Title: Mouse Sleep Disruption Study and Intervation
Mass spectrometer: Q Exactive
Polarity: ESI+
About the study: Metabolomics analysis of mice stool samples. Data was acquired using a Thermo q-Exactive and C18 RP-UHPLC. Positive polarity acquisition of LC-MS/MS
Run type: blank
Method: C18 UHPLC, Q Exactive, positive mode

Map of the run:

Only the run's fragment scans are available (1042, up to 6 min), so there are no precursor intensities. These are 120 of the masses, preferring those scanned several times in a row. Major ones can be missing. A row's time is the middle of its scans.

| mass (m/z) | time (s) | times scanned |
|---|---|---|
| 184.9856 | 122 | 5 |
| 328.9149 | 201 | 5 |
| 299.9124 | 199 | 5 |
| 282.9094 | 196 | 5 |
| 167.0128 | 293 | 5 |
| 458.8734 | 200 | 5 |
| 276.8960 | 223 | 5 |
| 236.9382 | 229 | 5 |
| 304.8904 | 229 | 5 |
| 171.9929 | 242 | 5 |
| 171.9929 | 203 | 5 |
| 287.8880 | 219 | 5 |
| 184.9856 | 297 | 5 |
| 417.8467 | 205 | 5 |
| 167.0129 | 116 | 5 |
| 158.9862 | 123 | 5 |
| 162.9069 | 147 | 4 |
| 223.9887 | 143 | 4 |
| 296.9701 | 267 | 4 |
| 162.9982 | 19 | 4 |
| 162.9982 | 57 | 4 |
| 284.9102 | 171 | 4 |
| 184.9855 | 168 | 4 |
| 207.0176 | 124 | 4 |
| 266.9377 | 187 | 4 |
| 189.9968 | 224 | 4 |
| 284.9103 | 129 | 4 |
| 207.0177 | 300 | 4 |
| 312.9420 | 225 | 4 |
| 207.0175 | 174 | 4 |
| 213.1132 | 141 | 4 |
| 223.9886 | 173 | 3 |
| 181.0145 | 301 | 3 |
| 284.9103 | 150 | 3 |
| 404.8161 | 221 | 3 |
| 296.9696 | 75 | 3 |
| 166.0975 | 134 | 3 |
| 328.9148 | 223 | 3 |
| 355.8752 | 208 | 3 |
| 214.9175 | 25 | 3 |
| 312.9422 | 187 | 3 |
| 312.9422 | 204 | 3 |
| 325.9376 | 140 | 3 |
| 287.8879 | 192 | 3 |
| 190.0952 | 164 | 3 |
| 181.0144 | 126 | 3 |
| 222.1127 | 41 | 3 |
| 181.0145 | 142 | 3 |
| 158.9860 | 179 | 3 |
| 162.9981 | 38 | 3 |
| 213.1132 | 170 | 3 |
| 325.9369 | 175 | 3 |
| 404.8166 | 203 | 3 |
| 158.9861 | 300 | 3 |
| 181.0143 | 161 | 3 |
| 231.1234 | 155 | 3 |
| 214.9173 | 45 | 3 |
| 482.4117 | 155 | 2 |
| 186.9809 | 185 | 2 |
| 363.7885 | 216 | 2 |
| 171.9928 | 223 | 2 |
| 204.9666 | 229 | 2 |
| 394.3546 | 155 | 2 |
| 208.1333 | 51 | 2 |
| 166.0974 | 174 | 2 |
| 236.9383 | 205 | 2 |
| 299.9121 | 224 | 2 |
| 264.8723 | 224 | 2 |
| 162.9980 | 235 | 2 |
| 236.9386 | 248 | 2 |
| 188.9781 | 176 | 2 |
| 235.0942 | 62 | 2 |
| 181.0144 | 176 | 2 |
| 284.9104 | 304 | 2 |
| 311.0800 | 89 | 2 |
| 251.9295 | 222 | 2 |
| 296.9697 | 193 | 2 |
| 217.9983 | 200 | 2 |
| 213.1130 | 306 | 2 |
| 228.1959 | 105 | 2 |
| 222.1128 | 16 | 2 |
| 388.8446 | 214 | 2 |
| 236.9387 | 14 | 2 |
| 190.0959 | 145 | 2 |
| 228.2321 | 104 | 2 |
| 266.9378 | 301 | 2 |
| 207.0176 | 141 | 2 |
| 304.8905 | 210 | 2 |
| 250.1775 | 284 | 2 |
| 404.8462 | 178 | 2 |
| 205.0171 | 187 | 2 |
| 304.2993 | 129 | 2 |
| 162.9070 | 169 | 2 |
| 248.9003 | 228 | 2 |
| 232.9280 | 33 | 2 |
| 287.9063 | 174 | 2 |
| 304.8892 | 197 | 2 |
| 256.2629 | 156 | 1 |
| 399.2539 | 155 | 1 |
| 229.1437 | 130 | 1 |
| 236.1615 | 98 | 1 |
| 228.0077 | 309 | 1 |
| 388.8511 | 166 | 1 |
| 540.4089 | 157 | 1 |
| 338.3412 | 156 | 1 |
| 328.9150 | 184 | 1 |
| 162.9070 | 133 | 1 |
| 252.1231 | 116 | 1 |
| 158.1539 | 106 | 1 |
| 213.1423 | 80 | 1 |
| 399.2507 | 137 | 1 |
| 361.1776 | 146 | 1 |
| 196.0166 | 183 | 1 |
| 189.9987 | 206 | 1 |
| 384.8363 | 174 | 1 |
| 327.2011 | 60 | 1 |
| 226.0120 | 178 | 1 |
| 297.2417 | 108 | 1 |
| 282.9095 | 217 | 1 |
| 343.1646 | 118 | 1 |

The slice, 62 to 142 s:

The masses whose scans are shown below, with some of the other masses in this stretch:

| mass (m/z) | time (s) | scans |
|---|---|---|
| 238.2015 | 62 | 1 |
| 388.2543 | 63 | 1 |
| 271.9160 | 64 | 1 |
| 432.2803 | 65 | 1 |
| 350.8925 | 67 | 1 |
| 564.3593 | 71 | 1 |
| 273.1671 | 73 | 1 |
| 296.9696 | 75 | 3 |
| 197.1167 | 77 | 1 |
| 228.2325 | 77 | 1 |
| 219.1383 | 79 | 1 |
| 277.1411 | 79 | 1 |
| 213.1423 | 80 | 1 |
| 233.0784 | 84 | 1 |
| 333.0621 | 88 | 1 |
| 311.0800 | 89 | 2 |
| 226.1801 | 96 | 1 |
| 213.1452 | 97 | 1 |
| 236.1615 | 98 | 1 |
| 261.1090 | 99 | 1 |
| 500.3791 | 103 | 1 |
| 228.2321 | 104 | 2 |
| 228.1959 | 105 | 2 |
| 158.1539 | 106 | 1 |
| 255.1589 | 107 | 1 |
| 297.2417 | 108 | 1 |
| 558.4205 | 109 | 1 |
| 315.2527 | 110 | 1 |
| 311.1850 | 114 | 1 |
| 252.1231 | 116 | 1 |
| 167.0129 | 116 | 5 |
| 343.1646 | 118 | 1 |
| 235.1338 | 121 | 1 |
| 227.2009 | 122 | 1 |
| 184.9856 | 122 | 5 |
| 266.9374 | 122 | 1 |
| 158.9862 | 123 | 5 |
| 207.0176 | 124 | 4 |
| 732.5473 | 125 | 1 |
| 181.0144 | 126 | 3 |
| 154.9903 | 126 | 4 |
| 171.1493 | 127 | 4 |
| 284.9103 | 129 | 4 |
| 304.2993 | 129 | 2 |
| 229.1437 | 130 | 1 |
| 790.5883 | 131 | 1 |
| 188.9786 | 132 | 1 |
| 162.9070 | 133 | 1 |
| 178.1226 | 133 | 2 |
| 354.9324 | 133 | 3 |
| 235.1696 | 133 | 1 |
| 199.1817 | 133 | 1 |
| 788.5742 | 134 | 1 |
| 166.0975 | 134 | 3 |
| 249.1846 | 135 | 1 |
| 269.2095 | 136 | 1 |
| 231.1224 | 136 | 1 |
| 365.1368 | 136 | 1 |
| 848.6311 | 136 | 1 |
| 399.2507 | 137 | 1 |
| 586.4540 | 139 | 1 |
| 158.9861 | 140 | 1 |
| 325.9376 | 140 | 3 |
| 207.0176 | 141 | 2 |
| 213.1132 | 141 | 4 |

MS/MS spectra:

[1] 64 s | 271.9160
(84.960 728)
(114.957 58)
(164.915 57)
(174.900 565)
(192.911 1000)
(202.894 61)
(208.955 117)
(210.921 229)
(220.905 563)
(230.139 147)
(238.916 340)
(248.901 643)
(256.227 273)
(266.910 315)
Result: Reads as inorganic or metal-containing ion. Estimated probability 0.80.

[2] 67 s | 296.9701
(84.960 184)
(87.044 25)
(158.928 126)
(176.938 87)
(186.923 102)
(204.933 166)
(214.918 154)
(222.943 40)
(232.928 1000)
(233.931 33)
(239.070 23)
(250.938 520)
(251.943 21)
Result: Reads as inorganic or metal-containing ion. Estimated probability 0.80.

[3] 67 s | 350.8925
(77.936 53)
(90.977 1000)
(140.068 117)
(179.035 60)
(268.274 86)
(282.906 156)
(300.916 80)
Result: Reads as inorganic or metal-containing ion. Estimated probability 0.80.

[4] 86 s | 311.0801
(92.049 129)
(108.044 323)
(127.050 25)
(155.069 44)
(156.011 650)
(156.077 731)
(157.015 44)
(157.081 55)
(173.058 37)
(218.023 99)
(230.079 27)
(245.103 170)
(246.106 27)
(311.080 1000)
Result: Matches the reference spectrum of Sulfadimethoxine. Formula C12H14N4O4S, ion [M+H]+, structure COc1cc(NS(=O)(=O)c2ccc(N)cc2)nc(OC)n1. Alternative with the same formula: Sulfadoxine (COc1ncnc(NS(=O)(=O)c2ccc(N)cc2)c1OC).
Peak assignments: 92.049 C6H6N+; 108.044 C6H6NO+; 127.050 C5H7N2O2+ (C7H8N2O2S lost); 156.011 C6H6NO2S+ (C6H9N3O2 lost); 156.077 C6H10N3O2+ (C6H5NO2S lost); 218.023 C6H8N3O4S+ (C6H7N lost); 245.103 C12H13N4O2+ (H2O2S lost); 311.080 C12H15N4O4S+ (precursor)

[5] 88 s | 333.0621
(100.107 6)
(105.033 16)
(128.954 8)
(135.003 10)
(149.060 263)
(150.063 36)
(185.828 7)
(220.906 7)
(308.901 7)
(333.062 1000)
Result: Appears at about the same time as scan 4, and together they fit one molecule, C12H14N4O4S, as [M+H]+ there and [M+Na]+ here. [M+Na]+ of C12H14N4O4S, probably Sulfadimethoxine, COc1cc(NS(=O)(=O)c2ccc(N)cc2)nc(OC)n1. This ion alone may not settle the call. Estimated probability 0.74.
Peak assignments: 105.033 C7H5O+; 149.060 C9H9O2+ (C3H5N4NaO2S lost); 333.062 C12H14N4NaO4S+ (precursor)

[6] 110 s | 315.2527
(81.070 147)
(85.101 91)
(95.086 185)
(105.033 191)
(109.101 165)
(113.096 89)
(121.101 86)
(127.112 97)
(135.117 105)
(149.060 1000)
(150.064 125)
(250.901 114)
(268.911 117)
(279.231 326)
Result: The ion is C18H35O4+.

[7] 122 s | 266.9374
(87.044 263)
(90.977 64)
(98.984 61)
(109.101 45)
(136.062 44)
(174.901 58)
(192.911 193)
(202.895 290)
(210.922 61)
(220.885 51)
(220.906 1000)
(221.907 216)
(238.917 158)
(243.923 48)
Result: Reads as inorganic or metal-containing ion. Estimated probability 0.80.

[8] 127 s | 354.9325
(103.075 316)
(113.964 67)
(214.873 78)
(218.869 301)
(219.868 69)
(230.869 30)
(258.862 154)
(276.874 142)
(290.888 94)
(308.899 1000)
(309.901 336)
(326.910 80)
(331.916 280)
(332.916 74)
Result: Reads as inorganic or metal-containing ion. Estimated probability 0.80.

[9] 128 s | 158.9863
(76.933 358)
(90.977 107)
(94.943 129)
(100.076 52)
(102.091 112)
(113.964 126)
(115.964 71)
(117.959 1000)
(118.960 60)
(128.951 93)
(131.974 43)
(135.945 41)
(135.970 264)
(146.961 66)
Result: Reads as inorganic or metal-containing ion. Estimated probability 0.80.

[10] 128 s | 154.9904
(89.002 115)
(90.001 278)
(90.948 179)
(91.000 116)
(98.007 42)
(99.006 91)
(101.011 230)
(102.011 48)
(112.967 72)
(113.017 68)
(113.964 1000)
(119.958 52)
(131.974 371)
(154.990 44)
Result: Likely iron adduct ion: FeC4H7N2O+. Estimated probability 0.91.

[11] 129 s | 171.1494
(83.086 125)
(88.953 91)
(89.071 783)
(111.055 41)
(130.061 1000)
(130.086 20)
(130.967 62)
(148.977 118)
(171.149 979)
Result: Ion C9H19N2O+, likely [M+H]+ of C9H18N2O; structure open.

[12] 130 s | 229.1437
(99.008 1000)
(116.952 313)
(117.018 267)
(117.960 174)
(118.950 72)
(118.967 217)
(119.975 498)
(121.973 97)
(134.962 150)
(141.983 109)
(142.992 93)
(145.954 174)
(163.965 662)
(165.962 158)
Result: Ion C12H21O4+, likely [M+H]+ of C12H20O4; structure open. Much of the strong signal is not assigned to this ion.

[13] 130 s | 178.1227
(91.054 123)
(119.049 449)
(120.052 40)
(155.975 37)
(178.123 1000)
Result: The ion is C11H16NO+. This scan alone may not settle the call. Estimated probability 0.98.
Peak assignments: 91.054 C7H7+ (C4H9NO lost); 119.049 C8H7O+ (C3H9N lost); 178.123 C11H16NO+ (precursor)

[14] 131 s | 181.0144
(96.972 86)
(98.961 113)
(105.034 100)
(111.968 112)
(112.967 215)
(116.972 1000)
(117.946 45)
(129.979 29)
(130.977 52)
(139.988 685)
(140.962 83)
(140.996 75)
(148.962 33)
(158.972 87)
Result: Reads as inorganic or metal-containing ion. Estimated probability 0.80.

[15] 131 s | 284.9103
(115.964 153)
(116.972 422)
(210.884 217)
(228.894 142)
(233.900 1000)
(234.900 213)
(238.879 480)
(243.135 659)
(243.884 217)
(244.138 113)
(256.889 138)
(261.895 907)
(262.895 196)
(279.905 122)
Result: Reads as inorganic or metal-containing ion. Estimated probability 0.80.

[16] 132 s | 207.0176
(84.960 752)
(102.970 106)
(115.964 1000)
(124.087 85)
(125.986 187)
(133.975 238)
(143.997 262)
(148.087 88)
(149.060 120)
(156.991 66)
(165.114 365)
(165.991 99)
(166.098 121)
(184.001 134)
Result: Reads as inorganic or metal-containing ion. This scan alone may not settle the call. Estimated probability 0.77.

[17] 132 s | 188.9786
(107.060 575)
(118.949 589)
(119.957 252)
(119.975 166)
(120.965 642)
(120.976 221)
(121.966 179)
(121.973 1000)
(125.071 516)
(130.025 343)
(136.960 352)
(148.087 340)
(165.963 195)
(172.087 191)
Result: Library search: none. Candidate ion formulas, none certain: C5H5N2O2S2+ 0.44.

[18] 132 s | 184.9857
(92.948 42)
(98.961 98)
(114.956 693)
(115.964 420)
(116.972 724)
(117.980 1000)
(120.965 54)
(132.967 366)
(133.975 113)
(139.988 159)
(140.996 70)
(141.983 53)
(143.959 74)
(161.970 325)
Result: Reads as inorganic or metal-containing ion. Estimated probability 0.80.

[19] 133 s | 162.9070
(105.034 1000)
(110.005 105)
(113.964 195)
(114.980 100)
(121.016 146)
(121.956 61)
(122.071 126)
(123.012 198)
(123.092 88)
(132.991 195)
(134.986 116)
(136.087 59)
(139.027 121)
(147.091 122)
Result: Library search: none. Formula: undetermined.

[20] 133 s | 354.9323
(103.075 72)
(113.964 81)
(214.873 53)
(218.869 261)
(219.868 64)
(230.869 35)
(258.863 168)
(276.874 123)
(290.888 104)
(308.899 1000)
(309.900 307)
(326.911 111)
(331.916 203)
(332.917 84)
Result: Reads as inorganic or metal-containing ion. Estimated probability 0.80.

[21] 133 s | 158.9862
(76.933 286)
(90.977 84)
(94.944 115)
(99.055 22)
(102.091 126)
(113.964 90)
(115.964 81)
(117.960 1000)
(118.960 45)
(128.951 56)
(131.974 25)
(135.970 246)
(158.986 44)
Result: Reads as inorganic or metal-containing ion. Estimated probability 0.80.

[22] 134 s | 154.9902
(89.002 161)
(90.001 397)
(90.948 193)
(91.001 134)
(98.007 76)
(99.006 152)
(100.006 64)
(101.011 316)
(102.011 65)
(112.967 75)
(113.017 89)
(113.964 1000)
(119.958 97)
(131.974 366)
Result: Likely iron adduct ion: FeC4H7N2O+. Estimated probability 0.91.

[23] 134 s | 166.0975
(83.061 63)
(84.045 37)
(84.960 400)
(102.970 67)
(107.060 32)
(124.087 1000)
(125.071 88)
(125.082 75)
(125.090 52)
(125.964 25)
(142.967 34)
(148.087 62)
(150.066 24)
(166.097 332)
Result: Ion C8H12N3O+, likely [M+H]+ of C8H11N3O; structure open. Estimated probability 0.86.
Structure candidates for C8H11N3O [M+H]+, most likely first: 0.08 N-(2,4-diaminophenyl)acetamide, CC(=O)Nc1ccc(N)cc1N; 0.05 CC(=O)Nc1cnc(C)nc1C (in silico); 0.03 N-(2,5-dimethylpyrimidin-4-yl)acetamide, CC(=O)Nc1nc(C)ncc1C (in silico); 0.84 none of these
Peak assignments: 83.061 C4H7N2+ (C4H5NO lost); 124.087 C6H10N3+ (C2H2O lost); 125.071 C6H9N2O+ (C2H3N lost); 148.087 C8H10N3+ (H2O lost); 166.097 C8H12N3O+ (precursor)

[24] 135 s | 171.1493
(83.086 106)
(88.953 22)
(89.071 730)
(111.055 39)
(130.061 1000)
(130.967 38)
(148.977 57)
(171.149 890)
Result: Ion C9H19N2O+, likely [M+H]+ of C9H18N2O; structure open.

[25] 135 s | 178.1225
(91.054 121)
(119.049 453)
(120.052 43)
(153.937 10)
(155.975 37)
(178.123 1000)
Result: The ion is C11H16NO+. This scan alone may not settle the call. Estimated probability 0.98.
Peak assignments: 91.054 C7H7+ (C4H9NO lost); 119.049 C8H7O+ (C3H9N lost); 178.123 C11H16NO+ (precursor)

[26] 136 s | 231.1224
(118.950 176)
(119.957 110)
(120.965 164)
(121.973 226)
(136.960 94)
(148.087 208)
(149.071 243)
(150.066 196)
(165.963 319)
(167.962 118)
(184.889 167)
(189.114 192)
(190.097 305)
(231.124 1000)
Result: Ion formula probably C12H15N4O+.

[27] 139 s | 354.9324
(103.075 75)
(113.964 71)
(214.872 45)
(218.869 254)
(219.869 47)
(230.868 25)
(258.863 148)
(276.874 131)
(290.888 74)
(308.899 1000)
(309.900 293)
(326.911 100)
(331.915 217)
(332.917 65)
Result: Reads as inorganic or metal-containing ion. Estimated probability 0.80.

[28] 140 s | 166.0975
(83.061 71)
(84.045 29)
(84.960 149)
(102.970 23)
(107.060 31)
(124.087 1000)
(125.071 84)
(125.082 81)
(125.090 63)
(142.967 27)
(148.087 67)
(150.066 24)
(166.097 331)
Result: Ion C8H12N3O+, likely [M+H]+ of C8H11N3O; structure open. Estimated probability 0.87.
Structure candidates for C8H11N3O [M+H]+, most likely first: 0.09 N-(2,5-dimethylpyrimidin-4-yl)acetamide, CC(=O)Nc1nc(C)ncc1C (in silico); 0.04 CC(=O)Nc1cnc(C)nc1C (in silico); 0.04 CC(=O)Nc1nc(C)cnc1C (in silico); 0.83 none of these
Peak assignments: 83.061 C4H7N2+ (C4H5NO lost); 124.087 C6H10N3+ (C2H2O lost); 125.071 C6H9N2O+ (C2H3N lost); 148.087 C8H10N3+ (H2O lost); 166.097 C8H12N3O+ (precursor)

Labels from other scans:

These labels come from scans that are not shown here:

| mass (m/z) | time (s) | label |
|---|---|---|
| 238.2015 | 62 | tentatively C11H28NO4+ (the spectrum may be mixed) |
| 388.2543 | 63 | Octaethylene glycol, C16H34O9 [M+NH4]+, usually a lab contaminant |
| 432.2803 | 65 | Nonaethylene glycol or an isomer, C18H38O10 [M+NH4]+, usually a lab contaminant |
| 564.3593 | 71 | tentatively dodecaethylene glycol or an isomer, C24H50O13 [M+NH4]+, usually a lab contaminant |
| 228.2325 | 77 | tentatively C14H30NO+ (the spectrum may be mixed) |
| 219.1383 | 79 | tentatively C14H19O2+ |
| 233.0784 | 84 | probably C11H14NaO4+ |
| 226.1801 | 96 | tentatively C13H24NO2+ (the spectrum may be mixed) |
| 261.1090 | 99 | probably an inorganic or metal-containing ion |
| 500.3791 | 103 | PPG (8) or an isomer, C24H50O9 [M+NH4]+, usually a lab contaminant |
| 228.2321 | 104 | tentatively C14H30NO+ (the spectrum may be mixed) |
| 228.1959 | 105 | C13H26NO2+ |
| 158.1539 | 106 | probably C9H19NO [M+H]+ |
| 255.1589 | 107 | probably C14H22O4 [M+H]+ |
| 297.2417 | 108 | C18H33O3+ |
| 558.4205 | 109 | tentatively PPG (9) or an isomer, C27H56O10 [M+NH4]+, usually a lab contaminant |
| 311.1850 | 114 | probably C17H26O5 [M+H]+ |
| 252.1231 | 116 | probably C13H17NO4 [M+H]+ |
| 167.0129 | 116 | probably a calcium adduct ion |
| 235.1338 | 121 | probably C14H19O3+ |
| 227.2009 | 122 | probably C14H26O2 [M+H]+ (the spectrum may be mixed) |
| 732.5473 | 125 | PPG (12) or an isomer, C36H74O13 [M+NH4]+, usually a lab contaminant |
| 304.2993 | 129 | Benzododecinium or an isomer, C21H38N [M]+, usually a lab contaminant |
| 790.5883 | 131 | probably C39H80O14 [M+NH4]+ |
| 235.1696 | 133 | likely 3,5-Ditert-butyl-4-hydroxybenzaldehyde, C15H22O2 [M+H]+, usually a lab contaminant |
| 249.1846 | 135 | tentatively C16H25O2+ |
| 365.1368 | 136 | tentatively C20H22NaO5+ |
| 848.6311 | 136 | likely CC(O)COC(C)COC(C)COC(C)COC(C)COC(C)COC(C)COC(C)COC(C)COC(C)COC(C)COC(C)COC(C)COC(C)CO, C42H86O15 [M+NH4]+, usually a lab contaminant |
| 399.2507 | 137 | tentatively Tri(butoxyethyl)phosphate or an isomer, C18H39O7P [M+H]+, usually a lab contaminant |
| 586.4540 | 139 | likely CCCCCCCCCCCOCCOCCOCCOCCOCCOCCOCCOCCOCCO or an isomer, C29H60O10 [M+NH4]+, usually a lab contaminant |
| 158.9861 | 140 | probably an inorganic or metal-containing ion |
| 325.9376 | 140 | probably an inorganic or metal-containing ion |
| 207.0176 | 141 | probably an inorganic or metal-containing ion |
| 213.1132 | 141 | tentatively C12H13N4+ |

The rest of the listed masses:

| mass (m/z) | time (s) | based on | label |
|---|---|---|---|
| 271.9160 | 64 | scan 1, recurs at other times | probably an inorganic or metal-containing ion (perhaps background, or a peak's tail) |
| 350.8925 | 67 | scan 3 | probably an inorganic or metal-containing ion |
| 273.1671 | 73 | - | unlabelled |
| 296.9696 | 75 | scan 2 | probably an inorganic or metal-containing ion |
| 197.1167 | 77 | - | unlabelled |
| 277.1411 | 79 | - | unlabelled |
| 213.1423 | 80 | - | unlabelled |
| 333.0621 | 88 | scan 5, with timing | probably [M+Na]+ of the molecule that gives 311.0800 (putatively Sulfadimethoxine or an isomer), often an added standard |
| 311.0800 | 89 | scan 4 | putatively Sulfadimethoxine or an isomer, C12H14N4O4S [M+H]+, often an added standard |
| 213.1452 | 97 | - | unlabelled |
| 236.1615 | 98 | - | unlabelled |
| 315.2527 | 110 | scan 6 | probably C18H35O4+ |
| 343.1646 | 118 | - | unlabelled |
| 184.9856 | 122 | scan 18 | probably an inorganic or metal-containing ion |
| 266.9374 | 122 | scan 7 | probably an inorganic or metal-containing ion |
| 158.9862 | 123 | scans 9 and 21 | probably an inorganic or metal-containing ion |
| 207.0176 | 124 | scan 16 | probably an inorganic or metal-containing ion |
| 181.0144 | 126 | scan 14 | probably an inorganic or metal-containing ion |
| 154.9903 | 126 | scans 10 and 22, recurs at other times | probably an iron adduct ion (perhaps background, or a peak's tail) |
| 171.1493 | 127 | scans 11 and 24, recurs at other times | probably C9H18N2O [M+H]+ (perhaps background, or a peak's tail) |
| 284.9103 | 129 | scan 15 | probably an inorganic or metal-containing ion |
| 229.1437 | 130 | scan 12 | probably C12H20O4 [M+H]+ (the spectrum may be mixed) |
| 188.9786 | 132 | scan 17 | unlabelled |
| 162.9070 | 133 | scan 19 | unlabelled |
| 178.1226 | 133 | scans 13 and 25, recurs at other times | probably C11H16NO+ (perhaps background, or a peak's tail) |
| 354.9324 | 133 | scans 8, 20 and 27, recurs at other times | probably an inorganic or metal-containing ion (perhaps background, or a peak's tail) |
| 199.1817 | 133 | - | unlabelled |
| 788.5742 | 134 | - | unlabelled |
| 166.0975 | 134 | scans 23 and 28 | probably C8H11N3O [M+H]+ |
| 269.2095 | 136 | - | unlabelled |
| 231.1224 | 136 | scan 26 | tentatively C12H15N4O+ |

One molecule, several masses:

- At 89 s, 2 masses probably come from one molecule, putatively Sulfadimethoxine or an isomer (C12H14N4O4S), often an added standard: 311.0800 [M+H]+ and 333.0621 [M+Na]+.